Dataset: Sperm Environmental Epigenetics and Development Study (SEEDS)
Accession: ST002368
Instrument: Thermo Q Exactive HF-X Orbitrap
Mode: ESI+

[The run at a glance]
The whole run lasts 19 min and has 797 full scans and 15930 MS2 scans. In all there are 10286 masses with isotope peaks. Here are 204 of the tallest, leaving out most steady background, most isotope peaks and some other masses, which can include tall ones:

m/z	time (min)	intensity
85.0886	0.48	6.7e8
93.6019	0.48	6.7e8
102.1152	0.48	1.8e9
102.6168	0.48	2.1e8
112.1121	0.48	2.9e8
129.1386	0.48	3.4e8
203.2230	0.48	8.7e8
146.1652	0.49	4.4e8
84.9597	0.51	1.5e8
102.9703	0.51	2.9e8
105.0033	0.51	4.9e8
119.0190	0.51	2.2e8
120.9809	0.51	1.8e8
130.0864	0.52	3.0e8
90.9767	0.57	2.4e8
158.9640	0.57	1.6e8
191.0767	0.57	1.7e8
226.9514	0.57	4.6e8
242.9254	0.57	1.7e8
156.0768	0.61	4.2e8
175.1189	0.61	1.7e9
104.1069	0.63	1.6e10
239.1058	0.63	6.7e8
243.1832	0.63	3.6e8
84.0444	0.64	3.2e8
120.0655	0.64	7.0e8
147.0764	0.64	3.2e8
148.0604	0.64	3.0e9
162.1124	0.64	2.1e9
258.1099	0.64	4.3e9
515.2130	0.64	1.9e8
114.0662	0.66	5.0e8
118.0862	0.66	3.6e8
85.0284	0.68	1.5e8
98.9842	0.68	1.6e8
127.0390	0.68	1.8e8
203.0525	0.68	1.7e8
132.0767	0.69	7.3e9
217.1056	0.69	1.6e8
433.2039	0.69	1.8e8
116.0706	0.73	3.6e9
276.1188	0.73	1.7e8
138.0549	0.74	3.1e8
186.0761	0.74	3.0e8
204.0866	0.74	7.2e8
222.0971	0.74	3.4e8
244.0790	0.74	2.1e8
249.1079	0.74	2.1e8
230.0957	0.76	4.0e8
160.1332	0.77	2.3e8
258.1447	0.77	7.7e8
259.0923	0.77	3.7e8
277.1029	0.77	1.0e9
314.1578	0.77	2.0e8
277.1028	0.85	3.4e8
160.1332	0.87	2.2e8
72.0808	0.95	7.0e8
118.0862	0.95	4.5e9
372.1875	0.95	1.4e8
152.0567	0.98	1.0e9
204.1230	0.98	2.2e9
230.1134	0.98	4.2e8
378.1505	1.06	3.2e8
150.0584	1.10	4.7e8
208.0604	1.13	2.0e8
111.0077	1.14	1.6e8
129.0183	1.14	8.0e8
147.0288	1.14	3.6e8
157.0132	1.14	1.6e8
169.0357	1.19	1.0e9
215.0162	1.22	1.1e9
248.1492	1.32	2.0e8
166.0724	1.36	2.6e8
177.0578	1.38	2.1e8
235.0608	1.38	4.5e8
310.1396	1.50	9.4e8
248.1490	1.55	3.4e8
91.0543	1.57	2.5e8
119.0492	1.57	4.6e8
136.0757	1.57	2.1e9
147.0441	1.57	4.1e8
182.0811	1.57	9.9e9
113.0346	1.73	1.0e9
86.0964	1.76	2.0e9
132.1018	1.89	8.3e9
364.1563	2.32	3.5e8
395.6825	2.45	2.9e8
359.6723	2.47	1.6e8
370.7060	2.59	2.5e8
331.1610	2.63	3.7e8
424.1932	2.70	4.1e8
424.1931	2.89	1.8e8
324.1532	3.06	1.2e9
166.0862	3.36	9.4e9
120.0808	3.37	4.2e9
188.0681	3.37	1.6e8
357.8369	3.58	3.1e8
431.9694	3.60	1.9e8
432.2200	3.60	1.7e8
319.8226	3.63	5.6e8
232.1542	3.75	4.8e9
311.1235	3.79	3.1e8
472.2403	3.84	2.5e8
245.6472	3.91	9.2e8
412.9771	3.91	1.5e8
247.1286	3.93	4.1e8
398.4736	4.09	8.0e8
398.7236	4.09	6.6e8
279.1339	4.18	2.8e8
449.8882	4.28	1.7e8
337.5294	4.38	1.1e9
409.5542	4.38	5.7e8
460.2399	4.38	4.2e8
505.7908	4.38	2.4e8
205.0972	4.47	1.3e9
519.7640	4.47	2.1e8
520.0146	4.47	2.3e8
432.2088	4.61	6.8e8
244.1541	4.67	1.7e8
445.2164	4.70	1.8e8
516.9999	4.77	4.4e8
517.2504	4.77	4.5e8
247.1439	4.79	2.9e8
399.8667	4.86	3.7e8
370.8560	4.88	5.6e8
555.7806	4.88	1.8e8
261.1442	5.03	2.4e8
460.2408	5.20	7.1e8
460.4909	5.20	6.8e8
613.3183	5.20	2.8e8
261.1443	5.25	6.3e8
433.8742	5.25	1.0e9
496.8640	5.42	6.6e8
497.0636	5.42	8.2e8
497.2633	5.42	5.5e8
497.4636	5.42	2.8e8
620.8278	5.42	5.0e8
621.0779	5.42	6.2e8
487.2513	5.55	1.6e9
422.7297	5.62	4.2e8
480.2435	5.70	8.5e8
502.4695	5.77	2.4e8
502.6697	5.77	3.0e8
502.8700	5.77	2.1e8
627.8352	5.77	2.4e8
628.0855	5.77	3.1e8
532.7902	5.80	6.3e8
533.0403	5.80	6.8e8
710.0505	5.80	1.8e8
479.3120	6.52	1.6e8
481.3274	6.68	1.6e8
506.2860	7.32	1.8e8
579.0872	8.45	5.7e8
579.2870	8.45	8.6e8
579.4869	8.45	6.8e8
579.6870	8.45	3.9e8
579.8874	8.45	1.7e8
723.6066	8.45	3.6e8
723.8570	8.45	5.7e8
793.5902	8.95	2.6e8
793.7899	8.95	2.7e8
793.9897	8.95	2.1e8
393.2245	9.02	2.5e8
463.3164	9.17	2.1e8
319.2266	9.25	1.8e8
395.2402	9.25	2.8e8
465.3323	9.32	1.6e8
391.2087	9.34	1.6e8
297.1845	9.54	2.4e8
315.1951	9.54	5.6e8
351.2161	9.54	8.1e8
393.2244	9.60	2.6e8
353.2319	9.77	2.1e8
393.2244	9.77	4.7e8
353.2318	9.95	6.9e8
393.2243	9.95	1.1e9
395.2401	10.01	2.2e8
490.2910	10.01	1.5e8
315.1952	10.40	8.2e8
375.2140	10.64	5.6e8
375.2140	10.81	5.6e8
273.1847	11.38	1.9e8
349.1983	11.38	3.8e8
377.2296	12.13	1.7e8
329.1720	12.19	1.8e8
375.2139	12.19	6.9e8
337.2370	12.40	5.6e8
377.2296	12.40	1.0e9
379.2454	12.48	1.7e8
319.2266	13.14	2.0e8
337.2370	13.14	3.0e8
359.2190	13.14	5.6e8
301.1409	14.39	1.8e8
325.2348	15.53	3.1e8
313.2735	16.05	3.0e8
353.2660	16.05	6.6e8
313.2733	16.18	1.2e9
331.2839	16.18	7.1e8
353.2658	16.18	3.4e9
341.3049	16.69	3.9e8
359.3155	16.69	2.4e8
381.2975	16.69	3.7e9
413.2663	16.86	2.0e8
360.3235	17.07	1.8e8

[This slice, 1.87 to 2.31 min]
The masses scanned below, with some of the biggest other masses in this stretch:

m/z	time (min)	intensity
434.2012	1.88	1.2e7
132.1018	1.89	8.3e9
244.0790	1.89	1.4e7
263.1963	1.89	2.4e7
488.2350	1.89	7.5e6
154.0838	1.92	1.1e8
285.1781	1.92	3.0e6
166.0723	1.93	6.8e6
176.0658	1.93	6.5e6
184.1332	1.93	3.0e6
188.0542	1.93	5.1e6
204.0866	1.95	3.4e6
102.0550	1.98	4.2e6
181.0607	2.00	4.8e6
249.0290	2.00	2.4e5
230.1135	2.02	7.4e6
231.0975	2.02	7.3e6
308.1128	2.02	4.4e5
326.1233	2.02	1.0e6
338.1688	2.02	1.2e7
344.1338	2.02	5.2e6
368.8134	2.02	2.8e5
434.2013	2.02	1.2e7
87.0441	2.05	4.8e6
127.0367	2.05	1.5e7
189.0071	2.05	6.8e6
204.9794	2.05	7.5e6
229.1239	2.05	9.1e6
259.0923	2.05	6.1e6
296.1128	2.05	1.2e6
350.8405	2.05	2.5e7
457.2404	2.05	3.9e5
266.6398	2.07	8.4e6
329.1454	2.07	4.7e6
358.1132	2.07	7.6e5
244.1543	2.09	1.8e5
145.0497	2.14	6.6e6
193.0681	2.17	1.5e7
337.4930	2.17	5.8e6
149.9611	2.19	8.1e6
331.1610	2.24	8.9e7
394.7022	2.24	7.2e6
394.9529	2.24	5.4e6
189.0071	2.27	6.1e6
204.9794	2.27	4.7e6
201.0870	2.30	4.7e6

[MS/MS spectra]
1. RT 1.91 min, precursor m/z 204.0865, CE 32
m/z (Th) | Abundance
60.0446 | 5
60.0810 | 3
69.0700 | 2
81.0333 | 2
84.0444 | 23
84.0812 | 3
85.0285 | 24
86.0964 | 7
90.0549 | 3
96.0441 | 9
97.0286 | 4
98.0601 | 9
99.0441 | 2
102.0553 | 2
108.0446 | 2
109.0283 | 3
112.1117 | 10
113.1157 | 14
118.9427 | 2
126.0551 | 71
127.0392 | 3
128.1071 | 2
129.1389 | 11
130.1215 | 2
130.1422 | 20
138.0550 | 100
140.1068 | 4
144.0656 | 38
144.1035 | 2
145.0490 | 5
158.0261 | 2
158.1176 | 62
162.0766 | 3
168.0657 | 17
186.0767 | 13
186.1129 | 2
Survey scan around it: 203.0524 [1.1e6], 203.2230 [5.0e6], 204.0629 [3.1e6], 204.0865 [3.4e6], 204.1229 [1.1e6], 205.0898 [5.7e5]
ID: Composition C8H14NO5+; not identified further. Confidence 1.00. Likely class: Organooxygen compounds.
Annotated peaks:
m/z 60.0446 C2H6NO+
m/z 84.0444 C4H6NO+
m/z 85.0285 C4H5O2+
m/z 86.0964 C5H12N+
m/z 96.0441 C5H6NO+
m/z 97.0286 C5H5O2+
m/z 98.0601 C5H8NO+
m/z 126.0551 C6H8NO2+ (C2H6O3 lost)
m/z 138.0550 C7H8NO2+
m/z 144.0656 C6H10NO3+ (C2H4O2 lost)
m/z 145.0490 C6H9O4+ (C2H5NO lost)
m/z 168.0657 C8H10NO3+ (2 H2O lost)
m/z 186.0767 C8H12NO4+ (H2O lost)

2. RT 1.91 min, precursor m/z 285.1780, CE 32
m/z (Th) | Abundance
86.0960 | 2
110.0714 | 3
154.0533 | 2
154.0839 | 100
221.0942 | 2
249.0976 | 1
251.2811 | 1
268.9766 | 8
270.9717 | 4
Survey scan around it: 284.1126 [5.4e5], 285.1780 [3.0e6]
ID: Composition C12H26N2NaO4+; not identified further. Confidence 0.98. Likely class: Carboxylic acids and derivatives.
Annotated peaks:
m/z 154.0839 C6H13NNaO2+

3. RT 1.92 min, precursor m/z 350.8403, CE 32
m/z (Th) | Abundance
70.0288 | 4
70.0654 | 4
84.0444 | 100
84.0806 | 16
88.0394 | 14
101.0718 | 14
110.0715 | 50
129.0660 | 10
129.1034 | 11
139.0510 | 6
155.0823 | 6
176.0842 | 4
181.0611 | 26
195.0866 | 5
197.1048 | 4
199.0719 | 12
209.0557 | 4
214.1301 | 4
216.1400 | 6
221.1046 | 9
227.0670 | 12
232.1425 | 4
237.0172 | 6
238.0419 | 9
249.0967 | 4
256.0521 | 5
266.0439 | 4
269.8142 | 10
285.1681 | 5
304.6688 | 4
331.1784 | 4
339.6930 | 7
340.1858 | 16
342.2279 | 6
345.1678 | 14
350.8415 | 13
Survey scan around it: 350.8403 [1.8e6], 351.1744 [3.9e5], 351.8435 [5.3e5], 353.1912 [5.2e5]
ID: Fragments with one fitting formula: 129.0660 C5H9N2O2+, 110.0715 C5H8N3+, 88.0394 C3H6NO2+, 84.0806 C5H10N+, 84.0444 C4H6NO+. Formula: undetermined. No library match.

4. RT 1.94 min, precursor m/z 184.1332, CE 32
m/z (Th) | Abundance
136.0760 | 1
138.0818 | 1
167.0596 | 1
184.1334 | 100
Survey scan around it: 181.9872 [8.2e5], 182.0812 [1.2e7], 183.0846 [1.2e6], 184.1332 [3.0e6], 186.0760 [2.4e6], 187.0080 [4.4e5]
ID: Best ion formula, uncertain: C10H18NO2+.

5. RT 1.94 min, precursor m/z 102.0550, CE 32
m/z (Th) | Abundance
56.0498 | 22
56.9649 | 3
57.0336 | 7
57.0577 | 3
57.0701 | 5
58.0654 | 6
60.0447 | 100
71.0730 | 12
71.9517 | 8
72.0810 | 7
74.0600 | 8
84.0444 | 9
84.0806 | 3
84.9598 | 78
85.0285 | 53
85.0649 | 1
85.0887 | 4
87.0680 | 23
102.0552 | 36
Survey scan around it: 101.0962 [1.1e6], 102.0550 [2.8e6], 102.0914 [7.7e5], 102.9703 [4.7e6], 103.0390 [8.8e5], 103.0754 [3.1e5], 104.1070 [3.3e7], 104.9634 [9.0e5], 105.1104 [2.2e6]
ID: Composition C4H8NO2+; not identified further. Possibly formed in the source. Confidence 1.00.
Annotated peaks:
m/z 56.0498 C3H6N+ (CH2O2 lost)
m/z 57.0336 C3H5O+ (CH3NO lost)
m/z 58.0654 C3H8N+ (CO2 lost)
m/z 60.0447 C2H6NO+ (C2H2O lost)
m/z 74.0600 C3H8NO+ (CO lost)
m/z 84.0444 C4H6NO+ (H2O lost)
m/z 85.0285 C4H5O2+ (NH3 lost)
m/z 102.0552 C4H8NO2+ (precursor)

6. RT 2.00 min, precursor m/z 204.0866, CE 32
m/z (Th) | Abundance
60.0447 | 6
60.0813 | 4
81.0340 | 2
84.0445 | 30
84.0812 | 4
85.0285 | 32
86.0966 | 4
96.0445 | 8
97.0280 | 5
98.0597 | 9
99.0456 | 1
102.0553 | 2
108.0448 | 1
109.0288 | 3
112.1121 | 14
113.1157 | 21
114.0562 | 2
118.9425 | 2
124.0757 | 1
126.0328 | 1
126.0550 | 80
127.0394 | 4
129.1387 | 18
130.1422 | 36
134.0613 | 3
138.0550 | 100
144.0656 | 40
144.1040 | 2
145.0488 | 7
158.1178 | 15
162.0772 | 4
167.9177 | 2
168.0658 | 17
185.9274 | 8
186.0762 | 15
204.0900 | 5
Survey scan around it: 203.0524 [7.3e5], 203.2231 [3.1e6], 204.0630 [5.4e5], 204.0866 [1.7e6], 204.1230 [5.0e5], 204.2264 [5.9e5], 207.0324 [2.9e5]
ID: Composition C8H14NO5+; not identified further. Confidence 1.00. Likely class: Organooxygen compounds.
Annotated peaks:
m/z 60.0447 C2H6NO+
m/z 60.0813 C3H10N+
m/z 84.0445 C4H6NO+
m/z 85.0285 C4H5O2+
m/z 86.0966 C5H12N+
m/z 96.0445 C5H6NO+
m/z 97.0280 C5H5O2+
m/z 98.0597 C5H8NO+
m/z 126.0550 C6H8NO2+ (C2H6O3 lost)
m/z 127.0394 C6H7O3+ (C2H7NO2 lost)
m/z 138.0550 C7H8NO2+
m/z 144.0656 C6H10NO3+ (C2H4O2 lost)
m/z 145.0488 C6H9O4+ (C2H5NO lost)
m/z 162.0772 C6H12NO4+ (C2H2O lost)
m/z 168.0658 C8H10NO3+ (2 H2O lost)
m/z 186.0762 C8H12NO4+ (H2O lost)

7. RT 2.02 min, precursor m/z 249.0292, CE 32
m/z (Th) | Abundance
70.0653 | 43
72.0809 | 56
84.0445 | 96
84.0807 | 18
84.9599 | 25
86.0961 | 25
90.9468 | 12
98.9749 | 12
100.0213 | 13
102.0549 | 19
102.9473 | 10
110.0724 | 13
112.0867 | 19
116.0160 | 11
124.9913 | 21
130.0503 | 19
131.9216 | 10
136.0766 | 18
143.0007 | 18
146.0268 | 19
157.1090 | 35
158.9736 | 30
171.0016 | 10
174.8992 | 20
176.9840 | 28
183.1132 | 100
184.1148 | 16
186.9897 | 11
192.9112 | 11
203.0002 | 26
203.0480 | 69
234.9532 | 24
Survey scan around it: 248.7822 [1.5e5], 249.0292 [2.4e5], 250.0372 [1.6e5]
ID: Fragments with one fitting formula: 130.0503 C5H8NO3+, 102.0549 C4H8NO2+, 84.0445 C4H6NO+, 70.0653 C4H8N+. Formula: undetermined. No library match.

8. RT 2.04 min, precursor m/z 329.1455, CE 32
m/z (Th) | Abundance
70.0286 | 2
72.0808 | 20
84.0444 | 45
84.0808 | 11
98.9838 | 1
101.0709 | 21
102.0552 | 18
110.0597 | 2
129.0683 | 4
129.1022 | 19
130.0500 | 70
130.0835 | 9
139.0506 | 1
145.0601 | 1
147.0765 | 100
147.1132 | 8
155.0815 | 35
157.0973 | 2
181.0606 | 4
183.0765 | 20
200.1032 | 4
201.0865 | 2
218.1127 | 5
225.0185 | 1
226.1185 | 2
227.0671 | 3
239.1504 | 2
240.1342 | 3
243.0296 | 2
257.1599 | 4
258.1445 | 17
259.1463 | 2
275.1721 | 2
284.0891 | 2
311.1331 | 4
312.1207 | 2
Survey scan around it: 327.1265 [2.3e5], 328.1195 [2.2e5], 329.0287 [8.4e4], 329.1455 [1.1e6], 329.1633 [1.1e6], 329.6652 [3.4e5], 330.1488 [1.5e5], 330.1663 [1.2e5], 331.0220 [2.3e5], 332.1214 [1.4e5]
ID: Composition C13H21N4O6+; not identified further. Confidence 1.00. Likely class: Polypeptides.
Annotated peaks:
m/z 72.0808 C4H10N+
m/z 84.0444 C4H6NO+
m/z 84.0808 C5H10N+
m/z 101.0709 C4H9N2O+
m/z 102.0552 C4H8NO2+
m/z 129.1022 C6H13N2O+
m/z 130.0500 C5H8NO3+
m/z 147.0765 C5H11N2O3+
m/z 147.1132 C6H15N2O2+
m/z 155.0815 C7H11N2O2+
m/z 183.0765 C8H11N2O3+
m/z 200.1032 C8H14N3O3+
m/z 218.1127 C8H16N3O4+
m/z 258.1445 C11H20N3O4+ (C2HNO2 lost)
Structure candidates, most likely first:
CC(NC(=O)C1CCC(=O)N1)C(=O)NC(CCC(N)=O)C(=O)O as [M+H]+ (in silico) (0.08)
Glu-Ala-Gln, CC(NC(=O)C(N)CCC(=O)O)C(=O)NC(CCC(N)=O)C(=O)O as [M+H-H2O]+ (0.07)
none of these (0.85)

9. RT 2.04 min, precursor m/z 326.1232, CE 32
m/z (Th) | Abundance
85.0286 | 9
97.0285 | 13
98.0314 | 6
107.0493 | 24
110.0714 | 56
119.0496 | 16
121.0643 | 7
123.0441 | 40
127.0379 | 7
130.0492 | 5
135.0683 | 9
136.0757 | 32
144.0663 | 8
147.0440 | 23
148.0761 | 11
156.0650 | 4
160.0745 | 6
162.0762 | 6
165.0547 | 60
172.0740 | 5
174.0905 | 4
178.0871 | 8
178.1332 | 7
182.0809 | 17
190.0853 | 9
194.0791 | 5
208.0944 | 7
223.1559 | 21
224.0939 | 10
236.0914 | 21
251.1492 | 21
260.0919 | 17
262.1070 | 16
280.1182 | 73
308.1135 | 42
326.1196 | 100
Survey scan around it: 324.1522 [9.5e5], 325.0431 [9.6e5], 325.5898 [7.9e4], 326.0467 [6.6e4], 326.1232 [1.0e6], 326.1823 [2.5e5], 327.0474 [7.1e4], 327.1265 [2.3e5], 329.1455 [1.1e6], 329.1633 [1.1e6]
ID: Neutral losses: H2O to 308.1135, CH2O2 to 280.1182, CH2O2 + H2O to 262.1070, C8H13NO5 to 123.0441. Fragments with one fitting formula: 162.0762 C6H12NO4+, 136.0757 C8H10NO+, 123.0441 C7H7O2+, 110.0714 C5H8N3+, 107.0493 C7H7O+, 97.0285 C5H5O2+, 85.0286 C4H5O2+. Formula: undetermined. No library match.

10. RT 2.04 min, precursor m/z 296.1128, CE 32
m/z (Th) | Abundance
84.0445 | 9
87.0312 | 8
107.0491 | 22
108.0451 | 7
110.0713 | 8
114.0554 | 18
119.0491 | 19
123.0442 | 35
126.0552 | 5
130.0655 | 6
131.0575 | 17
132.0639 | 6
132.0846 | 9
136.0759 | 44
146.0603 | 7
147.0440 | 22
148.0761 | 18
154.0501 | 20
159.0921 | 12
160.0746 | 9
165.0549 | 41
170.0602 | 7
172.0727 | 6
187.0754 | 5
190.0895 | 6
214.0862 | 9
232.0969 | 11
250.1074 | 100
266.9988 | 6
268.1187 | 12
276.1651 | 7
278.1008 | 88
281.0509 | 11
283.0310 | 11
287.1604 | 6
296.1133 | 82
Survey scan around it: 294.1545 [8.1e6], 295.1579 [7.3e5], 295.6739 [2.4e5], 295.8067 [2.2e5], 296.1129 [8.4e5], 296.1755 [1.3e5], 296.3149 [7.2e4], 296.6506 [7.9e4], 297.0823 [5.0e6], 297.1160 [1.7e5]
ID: Composition C14H18NO6+; not identified further. Confidence 0.99. Likely class: Carboxylic acids and derivatives.
Annotated peaks:
m/z 84.0445 C4H6NO+
m/z 107.0491 C7H7O+
m/z 108.0451 C6H6NO+
m/z 114.0554 C5H8NO2+
m/z 119.0491 C8H7O+
m/z 123.0442 C7H7O2+
m/z 126.0552 C6H8NO2+
m/z 130.0655 C9H8N+
m/z 136.0759 C8H10NO+
m/z 146.0603 C9H8NO+
m/z 147.0440 C9H7O2+
m/z 148.0761 C9H10NO+
m/z 154.0501 C7H8NO3+
m/z 165.0549 C9H9O3+
m/z 170.0602 C11H8NO+
m/z 187.0754 C12H11O2+
m/z 214.0862 C13H12NO2+
m/z 232.0969 C13H14NO3+ (CH2O2 + H2O lost)
m/z 250.1074 C13H16NO4+ (CH2O2 lost)
m/z 268.1187 C13H18NO5+ (CO lost)
m/z 296.1133 C14H18NO6+ (precursor)

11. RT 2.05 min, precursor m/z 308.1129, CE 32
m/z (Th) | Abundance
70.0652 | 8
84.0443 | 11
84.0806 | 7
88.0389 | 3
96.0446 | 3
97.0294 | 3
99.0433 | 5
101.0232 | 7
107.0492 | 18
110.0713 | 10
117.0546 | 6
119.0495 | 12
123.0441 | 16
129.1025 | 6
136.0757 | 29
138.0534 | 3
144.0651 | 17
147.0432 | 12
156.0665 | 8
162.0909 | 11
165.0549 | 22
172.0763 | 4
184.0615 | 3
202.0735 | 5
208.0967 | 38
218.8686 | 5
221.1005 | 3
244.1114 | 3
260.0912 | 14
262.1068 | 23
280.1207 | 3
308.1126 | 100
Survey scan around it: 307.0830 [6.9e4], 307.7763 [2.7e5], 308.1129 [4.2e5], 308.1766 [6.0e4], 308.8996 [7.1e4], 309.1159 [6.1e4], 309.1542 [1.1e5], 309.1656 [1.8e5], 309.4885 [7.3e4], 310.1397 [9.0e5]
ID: Composition C15H18NO6+; not identified further. Confidence 0.98. Likely class: Carboxylic acids and derivatives.
Annotated peaks:
m/z 70.0652 C4H8N+
m/z 84.0443 C4H6NO+
m/z 84.0806 C5H10N+
m/z 88.0389 C3H6NO2+
m/z 96.0446 C5H6NO+
m/z 97.0294 C5H5O2+
m/z 99.0433 C5H7O2+
m/z 101.0232 C4H5O3+
m/z 107.0492 C7H7O+
m/z 117.0546 C5H9O3+
m/z 119.0495 C8H7O+
m/z 123.0441 C7H7O2+
m/z 136.0757 C8H10NO+
m/z 144.0651 C6H10NO3+
m/z 147.0432 C9H7O2+
m/z 156.0665 C7H10NO3+
m/z 162.0909 C10H12NO+
m/z 165.0549 C9H9O3+
m/z 172.0763 C11H10NO+
m/z 184.0615 C8H10NO4+
m/z 208.0967 C11H14NO3+
m/z 260.0912 C14H14NO4+ (CH4O2 lost)
m/z 262.1068 C14H16NO4+ (CH2O2 lost)
m/z 308.1126 C15H18NO6+ (precursor)

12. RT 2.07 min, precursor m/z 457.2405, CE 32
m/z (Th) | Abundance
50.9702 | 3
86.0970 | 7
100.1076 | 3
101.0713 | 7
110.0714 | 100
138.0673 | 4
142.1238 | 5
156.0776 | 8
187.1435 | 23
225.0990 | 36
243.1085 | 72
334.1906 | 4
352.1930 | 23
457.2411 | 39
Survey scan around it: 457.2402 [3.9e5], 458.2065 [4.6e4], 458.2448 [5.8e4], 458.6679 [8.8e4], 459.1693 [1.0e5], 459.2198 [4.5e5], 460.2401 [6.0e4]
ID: Ion C19H33N6O7+, likely [M+H]+ of C19H32N6O7; structure open. Confidence 1.00. Likely class: Polypeptides.
Annotated peaks:
m/z 86.0970 C5H12N+
m/z 101.0713 C4H9N2O+
m/z 110.0714 C5H8N3+
m/z 156.0776 C6H10N3O2+
m/z 187.1435 C9H19N2O2+
m/z 225.0990 C9H13N4O3+
m/z 243.1085 C9H15N4O4+
m/z 457.2411 C19H33N6O7+ (precursor)
Structure candidates for C19H32N6O7 [M+H]+, most likely first:
CCC(C)C(NC(=O)C(N)C(C)O)C(=O)NC(Cc1cnc[nH]1)C(=O)NC(CO)C(=O)O (in silico) (0.09)
CC(C)CC(NC(=O)C(N)C(C)O)C(=O)NC(Cc1cnc[nH]1)C(=O)NC(CO)C(=O)O (in silico) (0.05)
none of these (0.86)

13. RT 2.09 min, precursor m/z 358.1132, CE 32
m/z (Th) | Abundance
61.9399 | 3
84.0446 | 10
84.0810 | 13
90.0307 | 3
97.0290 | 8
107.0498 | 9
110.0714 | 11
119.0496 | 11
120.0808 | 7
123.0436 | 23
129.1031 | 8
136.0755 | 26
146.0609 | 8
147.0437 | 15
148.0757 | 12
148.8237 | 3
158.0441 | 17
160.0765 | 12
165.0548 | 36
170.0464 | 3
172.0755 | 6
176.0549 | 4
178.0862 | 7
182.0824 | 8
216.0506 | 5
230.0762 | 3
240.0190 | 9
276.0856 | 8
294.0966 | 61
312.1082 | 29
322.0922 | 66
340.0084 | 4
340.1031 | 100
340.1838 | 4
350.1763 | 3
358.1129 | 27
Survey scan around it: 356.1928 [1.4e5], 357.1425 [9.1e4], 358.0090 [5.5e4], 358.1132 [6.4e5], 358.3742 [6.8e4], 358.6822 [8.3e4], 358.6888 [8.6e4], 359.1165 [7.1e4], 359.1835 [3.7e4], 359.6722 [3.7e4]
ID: Ion C15H20NO9+, likely [M+H]+ of C15H19NO9; structure open. Confidence 0.97. Likely class: Carboxylic acids and derivatives.
Annotated peaks:
m/z 84.0446 C4H6NO+
m/z 84.0810 C5H10N+
m/z 97.0290 C5H5O2+
m/z 107.0498 C7H7O+
m/z 119.0496 C8H7O+
m/z 120.0808 C8H10N+
m/z 123.0436 C7H7O2+
m/z 136.0755 C8H10NO+
m/z 146.0609 C9H8NO+
m/z 147.0437 C9H7O2+
m/z 148.0757 C9H10NO+
m/z 158.0441 C6H8NO4+
m/z 160.0765 C10H10NO+
m/z 165.0548 C9H9O3+
m/z 172.0755 C11H10NO+
m/z 176.0549 C6H10NO5+
m/z 178.0862 C10H12NO2+
m/z 216.0506 C8H10NO6+
m/z 294.0966 C14H16NO6+ (CH2O2 + H2O lost)
m/z 312.1082 C14H18NO7+ (CH2O2 lost)
m/z 322.0922 C15H16NO7+ (2 H2O lost)
m/z 340.1031 C15H18NO8+ (H2O lost)
m/z 358.1129 C15H20NO9+ (precursor)
Structure candidates for C15H19NO9 [M+H]+, most likely first:
O=C(O)C(Cc1ccc(O)cc1)NC(=O)C1OC(O)C(O)C(O)C1O (in silico) (0.16)
none of these (0.84)

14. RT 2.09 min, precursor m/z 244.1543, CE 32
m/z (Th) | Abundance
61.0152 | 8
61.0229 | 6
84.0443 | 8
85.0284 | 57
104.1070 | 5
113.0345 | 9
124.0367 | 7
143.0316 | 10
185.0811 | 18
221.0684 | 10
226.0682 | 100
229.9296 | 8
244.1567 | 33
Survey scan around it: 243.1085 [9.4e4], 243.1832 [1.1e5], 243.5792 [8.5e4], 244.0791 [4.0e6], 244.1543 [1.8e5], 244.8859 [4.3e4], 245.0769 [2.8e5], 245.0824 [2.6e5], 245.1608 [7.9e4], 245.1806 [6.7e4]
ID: Fragments with one fitting formula: 85.0284 C4H5O2+, 84.0443 C4H6NO+. Formula: undetermined. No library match. The spectrum may be mixed.

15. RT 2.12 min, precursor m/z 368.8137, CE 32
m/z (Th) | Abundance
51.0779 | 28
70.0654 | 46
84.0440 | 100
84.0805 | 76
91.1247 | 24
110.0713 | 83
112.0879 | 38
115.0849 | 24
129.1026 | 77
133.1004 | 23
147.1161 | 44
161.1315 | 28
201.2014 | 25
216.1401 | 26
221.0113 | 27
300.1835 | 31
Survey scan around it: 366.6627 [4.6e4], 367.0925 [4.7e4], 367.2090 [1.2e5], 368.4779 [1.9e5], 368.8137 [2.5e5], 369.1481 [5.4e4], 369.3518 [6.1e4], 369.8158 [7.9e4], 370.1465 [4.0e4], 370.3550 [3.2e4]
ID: Fragments with one fitting formula: 129.1026 C6H13N2O+, 110.0713 C5H8N3+, 84.0805 C5H10N+, 84.0440 C4H6NO+, 70.0654 C4H8N+. Formula: undetermined. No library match. The spectrum may be mixed.

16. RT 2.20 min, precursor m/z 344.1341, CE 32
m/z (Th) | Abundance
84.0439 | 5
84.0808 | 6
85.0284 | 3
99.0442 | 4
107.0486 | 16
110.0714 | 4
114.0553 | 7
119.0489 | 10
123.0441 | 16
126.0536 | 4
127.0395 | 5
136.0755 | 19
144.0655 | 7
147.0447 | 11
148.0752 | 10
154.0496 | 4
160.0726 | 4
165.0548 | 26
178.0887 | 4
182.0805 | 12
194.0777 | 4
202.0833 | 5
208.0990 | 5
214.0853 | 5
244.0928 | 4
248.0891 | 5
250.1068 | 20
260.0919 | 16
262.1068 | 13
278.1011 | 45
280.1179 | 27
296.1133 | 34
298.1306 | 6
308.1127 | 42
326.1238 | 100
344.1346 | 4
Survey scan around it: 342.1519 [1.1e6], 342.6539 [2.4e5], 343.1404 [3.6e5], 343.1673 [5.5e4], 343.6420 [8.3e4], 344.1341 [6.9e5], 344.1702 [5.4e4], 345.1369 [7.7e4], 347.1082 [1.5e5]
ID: Ion C15H22NO8+, likely [M+H]+ of C15H21NO8; structure open. Confidence 0.99. Likely class: Carboxylic acids and derivatives.
Annotated peaks:
m/z 84.0439 C4H6NO+
m/z 84.0808 C5H10N+
m/z 99.0442 C5H7O2+
m/z 107.0486 C7H7O+
m/z 114.0553 C5H8NO2+
m/z 119.0489 C8H7O+
m/z 123.0441 C7H7O2+
m/z 127.0395 C6H7O3+
m/z 136.0755 C8H10NO+
m/z 144.0655 C6H10NO3+
m/z 147.0447 C9H7O2+
m/z 148.0752 C9H10NO+
m/z 154.0496 C7H8NO3+
m/z 165.0548 C9H9O3+
m/z 182.0805 C9H12NO3+
m/z 250.1068 C13H16NO4+ (C2H6O4 lost)
m/z 260.0919 C14H14NO4+
m/z 262.1068 C14H16NO4+
m/z 280.1179 C14H18NO5+ (CH2O2 + H2O lost)
m/z 296.1133 C14H18NO6+ (CH4O2 lost)
m/z 308.1127 C15H18NO6+ (2 H2O lost)
m/z 326.1238 C15H20NO7+ (H2O lost)
m/z 344.1346 C15H22NO8+ (precursor)
Structure candidates for C15H21NO8 [M+H]+, most likely first:
N-(1-deoxy-fructopyranos-1-yl)-tyrosine betaine, O=C(O)C(Cc1ccc(O)cc1)NCC1(O)OCC(O)C(O)C1O (0.08)
O=CC(NC(Cc1ccc(O)cc1)C(=O)O)C(O)C(O)C(O)CO (in silico) (0.05)
O=C(O)C(Cc1ccc(O)cc1)NCC(=O)C(O)C(O)C(O)CO (0.03)
none of these (0.84)

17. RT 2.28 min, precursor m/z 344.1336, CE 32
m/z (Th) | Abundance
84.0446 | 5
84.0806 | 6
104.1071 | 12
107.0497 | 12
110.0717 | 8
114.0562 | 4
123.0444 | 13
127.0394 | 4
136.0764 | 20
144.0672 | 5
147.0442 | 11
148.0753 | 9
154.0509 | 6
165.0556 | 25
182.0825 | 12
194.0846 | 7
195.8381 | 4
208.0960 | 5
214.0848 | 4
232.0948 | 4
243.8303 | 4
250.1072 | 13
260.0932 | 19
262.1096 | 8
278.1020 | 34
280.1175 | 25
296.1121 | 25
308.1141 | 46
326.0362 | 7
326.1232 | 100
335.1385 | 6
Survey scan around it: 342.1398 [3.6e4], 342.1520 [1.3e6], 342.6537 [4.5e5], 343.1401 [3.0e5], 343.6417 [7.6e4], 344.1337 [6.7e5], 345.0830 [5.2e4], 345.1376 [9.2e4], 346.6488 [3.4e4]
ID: Ion C15H22NO8+, likely [M+H]+ of C15H21NO8; structure open. Confidence 0.98. Likely class: Carboxylic acids and derivatives.
Annotated peaks:
m/z 84.0446 C4H6NO+
m/z 84.0806 C5H10N+
m/z 104.1071 C5H14NO+
m/z 107.0497 C7H7O+
m/z 123.0444 C7H7O2+
m/z 127.0394 C6H7O3+
m/z 136.0764 C8H10NO+
m/z 147.0442 C9H7O2+
m/z 148.0753 C9H10NO+
m/z 154.0509 C7H8NO3+
m/z 165.0556 C9H9O3+
m/z 208.0960 C11H14NO3+
m/z 250.1072 C13H16NO4+ (C2H6O4 lost)
m/z 278.1020 C14H16NO5+
m/z 280.1175 C14H18NO5+ (CH2O2 + H2O lost)
m/z 296.1121 C14H18NO6+ (CH4O2 lost)
m/z 308.1141 C15H18NO6+ (2 H2O lost)
m/z 326.1232 C15H20NO7+ (H2O lost)
Structure candidates for C15H21NO8 [M+H]+, most likely first:
N-(1-deoxy-fructopyranos-1-yl)-tyrosine betaine, O=C(O)C(Cc1ccc(O)cc1)NCC1(O)OCC(O)C(O)C1O (0.08)
O=CC(NC(Cc1ccc(O)cc1)C(=O)O)C(O)C(O)C(O)CO (in silico) (0.05)
O=C(O)C(Cc1ccc(O)cc1)NCC(=O)C(O)C(O)C(O)CO (0.03)
none of these (0.84)

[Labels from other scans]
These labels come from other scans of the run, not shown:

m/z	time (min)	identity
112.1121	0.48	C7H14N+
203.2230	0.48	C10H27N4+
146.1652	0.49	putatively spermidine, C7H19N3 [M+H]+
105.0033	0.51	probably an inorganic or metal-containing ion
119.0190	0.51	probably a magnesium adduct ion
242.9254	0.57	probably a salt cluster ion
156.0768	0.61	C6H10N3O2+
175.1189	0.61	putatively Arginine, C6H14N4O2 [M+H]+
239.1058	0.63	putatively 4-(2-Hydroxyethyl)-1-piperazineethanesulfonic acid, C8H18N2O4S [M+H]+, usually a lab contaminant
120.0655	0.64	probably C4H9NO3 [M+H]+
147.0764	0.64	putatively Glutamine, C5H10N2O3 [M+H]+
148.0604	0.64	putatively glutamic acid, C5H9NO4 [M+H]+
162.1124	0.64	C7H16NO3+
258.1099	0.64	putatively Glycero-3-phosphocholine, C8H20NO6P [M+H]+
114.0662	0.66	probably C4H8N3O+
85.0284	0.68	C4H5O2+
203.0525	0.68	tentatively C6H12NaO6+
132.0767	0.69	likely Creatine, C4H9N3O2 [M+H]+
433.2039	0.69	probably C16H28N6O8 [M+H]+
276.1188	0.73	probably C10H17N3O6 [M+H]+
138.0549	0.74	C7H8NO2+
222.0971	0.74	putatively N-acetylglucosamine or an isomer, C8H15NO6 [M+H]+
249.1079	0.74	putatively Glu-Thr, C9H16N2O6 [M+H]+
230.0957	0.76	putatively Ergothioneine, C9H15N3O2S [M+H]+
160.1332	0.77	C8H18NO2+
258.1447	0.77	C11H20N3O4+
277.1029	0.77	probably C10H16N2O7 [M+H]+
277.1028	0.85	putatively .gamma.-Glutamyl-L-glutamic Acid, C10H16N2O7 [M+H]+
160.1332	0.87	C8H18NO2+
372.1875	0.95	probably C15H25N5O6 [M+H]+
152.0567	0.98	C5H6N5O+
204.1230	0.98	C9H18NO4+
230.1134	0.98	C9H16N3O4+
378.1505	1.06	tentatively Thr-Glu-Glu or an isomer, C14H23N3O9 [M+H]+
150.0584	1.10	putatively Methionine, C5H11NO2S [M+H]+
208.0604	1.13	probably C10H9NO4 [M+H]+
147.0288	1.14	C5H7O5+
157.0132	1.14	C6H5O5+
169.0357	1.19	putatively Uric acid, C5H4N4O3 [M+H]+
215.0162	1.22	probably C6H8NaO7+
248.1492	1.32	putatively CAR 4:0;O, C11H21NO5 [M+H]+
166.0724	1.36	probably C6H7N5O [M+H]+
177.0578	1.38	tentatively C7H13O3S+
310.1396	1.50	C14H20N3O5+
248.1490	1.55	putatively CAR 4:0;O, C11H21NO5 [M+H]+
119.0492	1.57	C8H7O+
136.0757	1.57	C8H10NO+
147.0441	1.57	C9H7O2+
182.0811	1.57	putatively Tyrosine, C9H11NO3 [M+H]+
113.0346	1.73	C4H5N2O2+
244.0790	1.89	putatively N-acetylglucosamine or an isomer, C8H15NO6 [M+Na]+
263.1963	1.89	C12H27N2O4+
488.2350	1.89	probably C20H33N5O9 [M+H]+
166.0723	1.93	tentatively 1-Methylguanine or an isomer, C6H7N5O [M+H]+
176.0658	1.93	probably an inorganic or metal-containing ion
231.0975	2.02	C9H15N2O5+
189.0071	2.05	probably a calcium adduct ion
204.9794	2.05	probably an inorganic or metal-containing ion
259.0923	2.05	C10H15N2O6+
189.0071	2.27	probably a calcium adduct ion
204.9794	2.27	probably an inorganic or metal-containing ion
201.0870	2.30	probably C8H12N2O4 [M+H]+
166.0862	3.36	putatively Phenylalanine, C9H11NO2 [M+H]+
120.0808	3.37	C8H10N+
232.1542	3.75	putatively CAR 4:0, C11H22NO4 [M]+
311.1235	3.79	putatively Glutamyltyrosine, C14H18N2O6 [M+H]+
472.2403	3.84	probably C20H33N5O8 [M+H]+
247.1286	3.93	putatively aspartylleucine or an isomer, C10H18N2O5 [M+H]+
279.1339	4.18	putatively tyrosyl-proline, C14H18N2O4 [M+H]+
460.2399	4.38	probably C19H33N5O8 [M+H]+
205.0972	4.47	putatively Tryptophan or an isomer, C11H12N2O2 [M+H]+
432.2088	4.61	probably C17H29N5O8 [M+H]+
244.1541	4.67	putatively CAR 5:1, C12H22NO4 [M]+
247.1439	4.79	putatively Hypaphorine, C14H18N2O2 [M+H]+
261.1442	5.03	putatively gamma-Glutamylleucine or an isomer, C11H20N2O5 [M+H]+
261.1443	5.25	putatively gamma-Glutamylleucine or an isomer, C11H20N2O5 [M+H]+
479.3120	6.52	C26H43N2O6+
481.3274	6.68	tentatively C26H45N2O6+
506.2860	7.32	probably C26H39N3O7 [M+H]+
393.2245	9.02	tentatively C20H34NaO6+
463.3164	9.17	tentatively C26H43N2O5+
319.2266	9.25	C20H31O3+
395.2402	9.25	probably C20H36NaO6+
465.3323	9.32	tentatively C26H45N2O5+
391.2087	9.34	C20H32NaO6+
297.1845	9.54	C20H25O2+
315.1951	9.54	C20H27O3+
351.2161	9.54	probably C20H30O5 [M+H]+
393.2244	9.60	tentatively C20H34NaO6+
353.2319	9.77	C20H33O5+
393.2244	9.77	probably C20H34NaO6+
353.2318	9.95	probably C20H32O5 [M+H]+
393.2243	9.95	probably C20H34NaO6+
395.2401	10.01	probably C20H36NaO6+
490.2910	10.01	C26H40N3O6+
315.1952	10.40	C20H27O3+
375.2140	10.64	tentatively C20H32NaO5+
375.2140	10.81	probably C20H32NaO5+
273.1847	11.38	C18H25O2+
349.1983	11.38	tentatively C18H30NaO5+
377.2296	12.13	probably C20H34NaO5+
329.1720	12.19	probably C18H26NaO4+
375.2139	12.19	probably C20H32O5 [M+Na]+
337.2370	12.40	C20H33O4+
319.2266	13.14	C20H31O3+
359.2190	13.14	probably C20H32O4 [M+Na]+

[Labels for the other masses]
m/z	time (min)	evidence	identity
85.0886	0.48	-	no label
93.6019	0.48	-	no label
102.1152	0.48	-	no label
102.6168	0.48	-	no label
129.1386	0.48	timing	probably [M+H-NH3]+ of the molecule that gives 146.1652 (putatively spermidine)
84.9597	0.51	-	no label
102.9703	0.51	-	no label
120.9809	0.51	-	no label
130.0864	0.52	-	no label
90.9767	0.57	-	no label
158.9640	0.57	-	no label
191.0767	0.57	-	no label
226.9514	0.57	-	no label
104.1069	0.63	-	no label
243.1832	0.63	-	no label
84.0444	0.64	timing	probably [M+H-2H2O]+ of the molecule that gives 120.0655 (C4H9NO3)
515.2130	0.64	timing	probably [2M+H]+ of the molecule that gives 258.1099 (putatively Glycero-3-phosphocholine)
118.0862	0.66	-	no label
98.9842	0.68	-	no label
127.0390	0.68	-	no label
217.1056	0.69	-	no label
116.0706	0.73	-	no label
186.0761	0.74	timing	probably [M+H-2H2O]+ of the molecule that gives 222.0971 (putatively N-acetylglucosamine or an isomer)
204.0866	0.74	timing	probably [M+H-H2O]+ of the molecule that gives 222.0971 (putatively N-acetylglucosamine or an isomer)
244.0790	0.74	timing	probably [M+Na]+ of the molecule that gives 222.0971 (putatively N-acetylglucosamine or an isomer)
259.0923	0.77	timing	probably [M+H-H2O]+ of the molecule that gives 277.1029 (C10H16N2O7)
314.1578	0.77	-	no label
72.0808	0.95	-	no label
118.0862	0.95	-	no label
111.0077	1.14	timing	probably [M+H-2H2O]+ of the molecule that gives 147.0288 (C5H6O5)
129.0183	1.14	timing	probably [M+H-H2O]+ of the molecule that gives 147.0288 (C5H6O5)
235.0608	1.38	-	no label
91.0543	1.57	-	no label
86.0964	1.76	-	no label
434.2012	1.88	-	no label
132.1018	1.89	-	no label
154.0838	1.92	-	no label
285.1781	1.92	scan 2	C12H26N2NaO4+
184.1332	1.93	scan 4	tentatively C10H18NO2+
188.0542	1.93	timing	probably [M+Na]+ of the molecule that gives 166.0723 (tentatively 1-Methylguanine or an isomer)
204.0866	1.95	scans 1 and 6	C8H14NO5+
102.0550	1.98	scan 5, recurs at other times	C4H8NO2+ (perhaps background, or a peak's tail)
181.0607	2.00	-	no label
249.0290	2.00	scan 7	no label
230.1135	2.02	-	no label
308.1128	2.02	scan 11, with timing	probably [M+H-2H2O]+ of the molecule that gives 344.1338 (C15H21NO8)
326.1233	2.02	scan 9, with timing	probably [M+H-H2O]+ of the molecule that gives 344.1338 (C15H21NO8)
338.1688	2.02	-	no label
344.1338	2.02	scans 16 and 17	probably C15H21NO8 [M+H]+
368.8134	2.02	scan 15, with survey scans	probably an isotope peak of 368.4777
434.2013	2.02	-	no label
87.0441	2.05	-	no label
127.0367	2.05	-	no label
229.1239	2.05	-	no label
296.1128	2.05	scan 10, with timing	C14H18NO6+, probably an in-source fragment of the molecule that gives 344.1338 (C15H21NO8)
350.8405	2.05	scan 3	no label
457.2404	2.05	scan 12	probably C19H32N6O7 [M+H]+
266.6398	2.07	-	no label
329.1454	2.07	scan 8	C13H21N4O6+
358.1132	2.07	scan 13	probably C15H19NO9 [M+H]+
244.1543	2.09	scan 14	no label
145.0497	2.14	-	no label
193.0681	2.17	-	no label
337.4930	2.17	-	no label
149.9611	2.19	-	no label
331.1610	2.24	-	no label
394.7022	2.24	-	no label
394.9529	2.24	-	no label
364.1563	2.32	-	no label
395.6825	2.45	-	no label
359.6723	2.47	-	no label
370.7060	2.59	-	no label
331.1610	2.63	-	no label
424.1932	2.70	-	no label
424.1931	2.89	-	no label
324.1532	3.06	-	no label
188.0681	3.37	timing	probably [M+Na]+ of the molecule that gives 166.0862 (putatively Phenylalanine)
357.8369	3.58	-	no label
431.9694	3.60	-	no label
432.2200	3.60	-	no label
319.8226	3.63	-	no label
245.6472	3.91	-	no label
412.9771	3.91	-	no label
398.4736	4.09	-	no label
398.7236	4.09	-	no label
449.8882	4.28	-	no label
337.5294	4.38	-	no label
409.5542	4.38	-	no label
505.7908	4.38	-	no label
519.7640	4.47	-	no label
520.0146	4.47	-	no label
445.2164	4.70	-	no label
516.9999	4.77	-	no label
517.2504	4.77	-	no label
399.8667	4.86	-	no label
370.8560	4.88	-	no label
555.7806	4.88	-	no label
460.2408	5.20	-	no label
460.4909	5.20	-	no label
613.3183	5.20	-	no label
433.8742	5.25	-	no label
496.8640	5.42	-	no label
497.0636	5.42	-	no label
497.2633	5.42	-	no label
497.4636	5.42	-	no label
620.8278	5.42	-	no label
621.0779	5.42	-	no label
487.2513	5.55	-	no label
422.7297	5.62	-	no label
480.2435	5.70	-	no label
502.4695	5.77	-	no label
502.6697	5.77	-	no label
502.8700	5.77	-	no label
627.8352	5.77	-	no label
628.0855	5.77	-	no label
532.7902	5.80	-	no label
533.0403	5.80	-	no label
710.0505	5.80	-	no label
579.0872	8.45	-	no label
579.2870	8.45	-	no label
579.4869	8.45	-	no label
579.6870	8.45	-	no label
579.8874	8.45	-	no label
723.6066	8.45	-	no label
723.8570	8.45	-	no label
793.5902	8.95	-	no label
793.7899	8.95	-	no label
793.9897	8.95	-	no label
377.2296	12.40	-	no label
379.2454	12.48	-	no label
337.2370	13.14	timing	probably [M+H]+ of the molecule that gives 359.2190 (C20H32O4)
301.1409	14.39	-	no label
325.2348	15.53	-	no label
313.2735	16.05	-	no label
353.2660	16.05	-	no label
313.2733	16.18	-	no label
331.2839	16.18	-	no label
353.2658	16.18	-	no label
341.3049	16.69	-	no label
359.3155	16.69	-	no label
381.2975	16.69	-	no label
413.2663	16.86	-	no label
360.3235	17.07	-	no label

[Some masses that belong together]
- At 0.49 min, 2 masses probably come from one molecule, putatively spermidine (C7H19N3): 146.1652 [M+H]+ and 129.1386 [M+H-NH3]+.
- At 0.64 min, 2 masses probably come from one molecule, putatively Glycero-3-phosphocholine (C8H20NO6P): 258.1099 [M+H]+ and 515.2130 [2M+H]+.
- At 0.64 min, 2 masses probably come from one molecule, C4H9NO3: 120.0655 [M+H]+ and 84.0444 [M+H-2H2O]+.
- At 0.74 min, 4 masses probably come from one molecule, putatively N-acetylglucosamine or an isomer (C8H15NO6): 222.0971 [M+H]+, 244.0790 [M+Na]+, 204.0866 [M+H-H2O]+ and 186.0761 [M+H-2H2O]+.
- At 0.77 min, 2 masses probably come from one molecule, C10H16N2O7: 277.1029 [M+H]+ and 259.0923 [M+H-H2O]+.
- At 1.14 min, 3 masses probably come from one molecule, C5H6O5: 147.0288 [M+H]+, 129.0183 [M+H-H2O]+ and 111.0077 [M+H-2H2O]+.
- At 1.93 min, 2 masses probably come from one molecule, tentatively 1-Methylguanine or an isomer (C6H7N5O): 166.0723 [M+H]+ and 188.0542 [M+Na]+.
- At 2.02 min, 4 masses probably come from one molecule, C15H21NO8: 344.1338 [M+H]+, 326.1233 [M+H-H2O]+, 308.1128 [M+H-2H2O]+ and 296.1128 fragment.
- At 3.36 min, 2 masses probably come from one molecule, putatively Phenylalanine (C9H11NO2): 166.0862 [M+H]+ and 188.0681 [M+Na]+.
- At 13.14 min, 2 masses probably come from one molecule, C20H32O4: 359.2190 [M+Na]+ and 337.2370 [M+H]+.